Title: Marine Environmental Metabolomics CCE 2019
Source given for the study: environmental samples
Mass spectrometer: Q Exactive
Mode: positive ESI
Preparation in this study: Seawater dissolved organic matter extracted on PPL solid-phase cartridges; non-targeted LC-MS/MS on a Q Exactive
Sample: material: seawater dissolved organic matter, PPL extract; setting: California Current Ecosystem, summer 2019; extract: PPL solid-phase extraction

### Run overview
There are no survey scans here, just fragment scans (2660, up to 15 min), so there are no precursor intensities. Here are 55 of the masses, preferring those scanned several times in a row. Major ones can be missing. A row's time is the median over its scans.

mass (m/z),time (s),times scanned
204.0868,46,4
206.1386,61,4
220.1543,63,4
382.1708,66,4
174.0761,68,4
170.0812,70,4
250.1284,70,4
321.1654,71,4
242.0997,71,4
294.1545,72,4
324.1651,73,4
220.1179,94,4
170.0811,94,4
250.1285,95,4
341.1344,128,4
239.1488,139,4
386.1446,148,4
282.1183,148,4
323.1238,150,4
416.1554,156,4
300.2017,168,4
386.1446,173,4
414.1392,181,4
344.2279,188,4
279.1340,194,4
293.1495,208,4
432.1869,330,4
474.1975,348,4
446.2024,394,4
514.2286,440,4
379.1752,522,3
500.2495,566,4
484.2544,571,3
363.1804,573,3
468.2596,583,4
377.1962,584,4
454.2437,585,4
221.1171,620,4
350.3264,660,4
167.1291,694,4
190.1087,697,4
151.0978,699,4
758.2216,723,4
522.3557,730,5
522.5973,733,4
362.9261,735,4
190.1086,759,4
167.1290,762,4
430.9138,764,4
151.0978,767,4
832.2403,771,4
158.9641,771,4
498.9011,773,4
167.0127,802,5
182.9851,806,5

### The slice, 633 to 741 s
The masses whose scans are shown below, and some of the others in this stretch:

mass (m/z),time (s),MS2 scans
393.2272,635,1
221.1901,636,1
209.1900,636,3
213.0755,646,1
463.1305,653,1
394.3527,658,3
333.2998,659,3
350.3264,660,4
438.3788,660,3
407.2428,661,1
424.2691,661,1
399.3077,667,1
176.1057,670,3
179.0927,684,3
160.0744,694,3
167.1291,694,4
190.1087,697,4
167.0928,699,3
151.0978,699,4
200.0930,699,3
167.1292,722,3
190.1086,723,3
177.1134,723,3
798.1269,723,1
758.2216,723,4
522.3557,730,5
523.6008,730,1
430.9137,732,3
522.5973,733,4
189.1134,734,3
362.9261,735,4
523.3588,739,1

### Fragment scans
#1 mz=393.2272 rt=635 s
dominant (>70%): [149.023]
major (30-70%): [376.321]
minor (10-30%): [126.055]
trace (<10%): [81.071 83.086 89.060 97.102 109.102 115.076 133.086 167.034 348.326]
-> Likely formula C22H32O6 ([M+H]+, ion C22H33O6+). Confidence 0.97.
Peak assignments:
167.034 C8H7O4+
149.023 C8H5O3+
115.076 C6H11O2+
109.102 C8H13+
97.102 C7H13+
83.086 C6H11+
81.071 C6H9+

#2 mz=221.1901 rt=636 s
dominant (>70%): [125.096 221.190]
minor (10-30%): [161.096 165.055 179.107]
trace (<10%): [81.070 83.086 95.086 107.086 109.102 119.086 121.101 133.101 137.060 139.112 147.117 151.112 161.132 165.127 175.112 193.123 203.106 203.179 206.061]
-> Likely formula C15H24O ([M+H]+, ion C15H25O+). Confidence 0.97.
Peak assignments:
221.190 precursor
203.179 C15H23+ (loss of H2O)
165.127 C11H17O+ (loss of C4H8)
161.132 C12H17+ (loss of C3H8O)
151.112 C10H15O+ (loss of C5H10)
147.117 C11H15+ (loss of C4H10O)
139.112 C9H15O+ (loss of C6H10)
133.101 C10H13+ (loss of C5H12O)
125.096 C8H13O+ (loss of C7H12)
121.101 C9H13+
119.086 C9H11+
109.102 C8H13+
107.086 C8H11+
95.086 C7H11+
83.086 C6H11+
81.070 C6H9+

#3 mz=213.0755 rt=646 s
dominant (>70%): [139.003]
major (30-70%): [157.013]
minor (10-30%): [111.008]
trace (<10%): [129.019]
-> Likely formula C10H12O5 ([M+H]+, ion C10H13O5+). Confidence 0.78.
Peak assignments:
157.013 C6H5O5+ (loss of C4H8)
129.019 C5H5O4+ (loss of C5H8O)
111.008 C5H3O3+
Possible structures for C10H12O5 [M+H]+ (probability):
0.08 butyl 2-(2,5-dioxofuran-3-yl)acetate, CCCCOC(=O)CC1=CC(=O)OC1=O
0.04 5-butoxycarbonylfuran-2-carboxylic acid, CCCCOC(=O)c1ccc(C(=O)O)o1
0.04 CC(C)COC(=O)C=C1C=C(O)C(=O)O1
0.84 not listed

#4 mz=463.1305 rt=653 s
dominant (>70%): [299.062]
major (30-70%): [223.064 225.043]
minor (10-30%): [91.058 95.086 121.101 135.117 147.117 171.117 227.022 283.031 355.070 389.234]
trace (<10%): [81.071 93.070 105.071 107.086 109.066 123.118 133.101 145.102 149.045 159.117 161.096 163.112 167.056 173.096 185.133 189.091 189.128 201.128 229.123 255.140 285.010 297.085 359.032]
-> Reads as siloxane background ion. Confidence 0.97.

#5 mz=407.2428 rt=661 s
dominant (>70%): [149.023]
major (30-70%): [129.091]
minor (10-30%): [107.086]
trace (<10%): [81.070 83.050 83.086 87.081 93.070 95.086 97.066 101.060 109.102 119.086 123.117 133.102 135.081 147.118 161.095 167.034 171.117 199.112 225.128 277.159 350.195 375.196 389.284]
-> Likely formula C23H34O6 ([M+H]+, ion C23H35O6+). Confidence 0.88.
Peak assignments:
277.159 C20H21O+
199.112 C14H15O+
171.117 C13H15+
167.034 C8H7O4+
149.023 C8H5O3+
147.118 C11H15+
135.081 C9H11O+
133.102 C10H13+
129.091 C7H13O2+
123.117 C9H15+
119.086 C9H11+
109.102 C8H13+
107.086 C8H11+
101.060 C5H9O2+
97.066 C6H9O+
95.086 C7H11+
93.070 C7H9+
87.081 C5H11O+
83.086 C6H11+
83.050 C5H7O+
81.070 C6H9+

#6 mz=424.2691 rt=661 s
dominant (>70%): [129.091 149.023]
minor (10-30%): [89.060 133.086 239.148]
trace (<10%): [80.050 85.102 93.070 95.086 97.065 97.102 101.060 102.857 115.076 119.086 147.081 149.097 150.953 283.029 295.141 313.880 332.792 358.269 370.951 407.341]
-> Comes out with scan 5, and together they fit one molecule, C23H34O6, as [M+H]+ there and [M+NH4]+ here. That would make the ion C23H38NO6+.
Peak assignments:
149.097 C10H13O+
149.023 C8H5O3+
147.081 C10H11O+
129.091 C7H13O2+
119.086 C9H11+
115.076 C6H11O2+
101.060 C5H9O2+
97.102 C7H13+
97.065 C6H9O+
95.086 C7H11+
93.070 C7H9+
85.102 C6H13+

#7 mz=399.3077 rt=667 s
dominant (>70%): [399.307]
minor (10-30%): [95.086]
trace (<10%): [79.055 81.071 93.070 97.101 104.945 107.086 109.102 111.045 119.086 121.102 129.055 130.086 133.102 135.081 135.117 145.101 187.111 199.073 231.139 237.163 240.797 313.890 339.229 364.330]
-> Likely formula C21H44O5 ([M+Na]+, ion C21H44NaO5+). Confidence 0.92. Likely class: Organooxygen compounds. This ion alone may not settle the call.
Peak assignments:
399.307 precursor
145.101 C11H13+
135.117 C10H15+
135.081 C9H11O+
133.102 C10H13+
129.055 C6H9O3+
121.102 C9H13+
119.086 C9H11+
111.045 C6H7O2+
109.102 C8H13+
107.086 C8H11+
97.101 C7H13+
95.086 C7H11+
93.070 C7H9+
81.071 C6H9+
79.055 C6H7+

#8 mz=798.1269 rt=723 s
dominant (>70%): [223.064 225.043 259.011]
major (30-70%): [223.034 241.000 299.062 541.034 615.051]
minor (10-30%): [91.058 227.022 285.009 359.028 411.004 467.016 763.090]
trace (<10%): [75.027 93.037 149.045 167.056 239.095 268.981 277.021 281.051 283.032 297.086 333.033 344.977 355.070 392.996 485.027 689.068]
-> Reads as siloxane background ion. Confidence 0.95.

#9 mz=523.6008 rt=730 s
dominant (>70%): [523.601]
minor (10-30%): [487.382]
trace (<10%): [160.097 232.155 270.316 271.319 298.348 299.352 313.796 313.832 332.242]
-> Tentative composition C36H76N+. The selected precursor is its M+1 isotope peak.

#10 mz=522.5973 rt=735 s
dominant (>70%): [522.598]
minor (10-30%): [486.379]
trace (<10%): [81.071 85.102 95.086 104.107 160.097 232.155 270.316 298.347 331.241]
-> Tentative composition C36H76N+.

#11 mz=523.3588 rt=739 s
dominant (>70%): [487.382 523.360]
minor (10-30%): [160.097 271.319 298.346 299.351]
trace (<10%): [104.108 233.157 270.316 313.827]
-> Small ions: 160.097 C7H14NO3+, 104.108 C5H14NO+.

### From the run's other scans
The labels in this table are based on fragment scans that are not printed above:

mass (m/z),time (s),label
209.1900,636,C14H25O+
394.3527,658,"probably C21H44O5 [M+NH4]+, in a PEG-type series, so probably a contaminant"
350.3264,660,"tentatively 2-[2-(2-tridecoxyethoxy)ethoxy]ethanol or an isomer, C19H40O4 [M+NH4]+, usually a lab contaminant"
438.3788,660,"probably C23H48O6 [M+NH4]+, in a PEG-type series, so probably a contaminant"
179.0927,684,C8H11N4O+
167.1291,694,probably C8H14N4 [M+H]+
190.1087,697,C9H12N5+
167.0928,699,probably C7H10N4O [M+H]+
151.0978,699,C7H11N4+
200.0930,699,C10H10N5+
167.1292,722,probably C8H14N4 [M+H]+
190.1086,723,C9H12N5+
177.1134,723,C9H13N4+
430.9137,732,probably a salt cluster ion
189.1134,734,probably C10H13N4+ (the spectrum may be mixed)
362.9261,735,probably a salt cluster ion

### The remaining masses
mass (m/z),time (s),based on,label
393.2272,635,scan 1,probably C22H32O6 [M+H]+
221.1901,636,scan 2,probably C15H24O [M+H]+
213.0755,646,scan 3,probably C10H12O5 [M+H]+
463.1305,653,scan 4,probably a siloxane background ion
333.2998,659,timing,"probably [M+H]+ of the molecule that gives 350.3264 (tentatively 2-[2-(2-tridecoxyethoxy)ethoxy]ethanol or an isomer), usually a lab contaminant"
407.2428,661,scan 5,probably C23H34O6 [M+H]+
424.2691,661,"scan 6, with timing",probably [M+NH4]+ of the molecule that gives 407.2428 (C23H34O6)
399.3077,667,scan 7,probably C21H44O5 [M+Na]+
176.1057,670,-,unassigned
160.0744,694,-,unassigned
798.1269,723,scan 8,probably a siloxane background ion
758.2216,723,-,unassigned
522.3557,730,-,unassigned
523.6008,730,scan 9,perhaps an isotope peak of C36H76N+
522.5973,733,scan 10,tentatively C36H76N+
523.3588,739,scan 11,unassigned

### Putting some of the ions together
- At 660 s, 2 masses probably come from one molecule, tentatively 2-[2-(2-tridecoxyethoxy)ethoxy]ethanol or an isomer (C19H40O4), usually a lab contaminant: 350.3264 [M+NH4]+ and 333.2998 [M+H]+.
- At 661 s, 2 masses probably come from one molecule, C23H34O6: 407.2428 [M+H]+ and 424.2691 [M+NH4]+.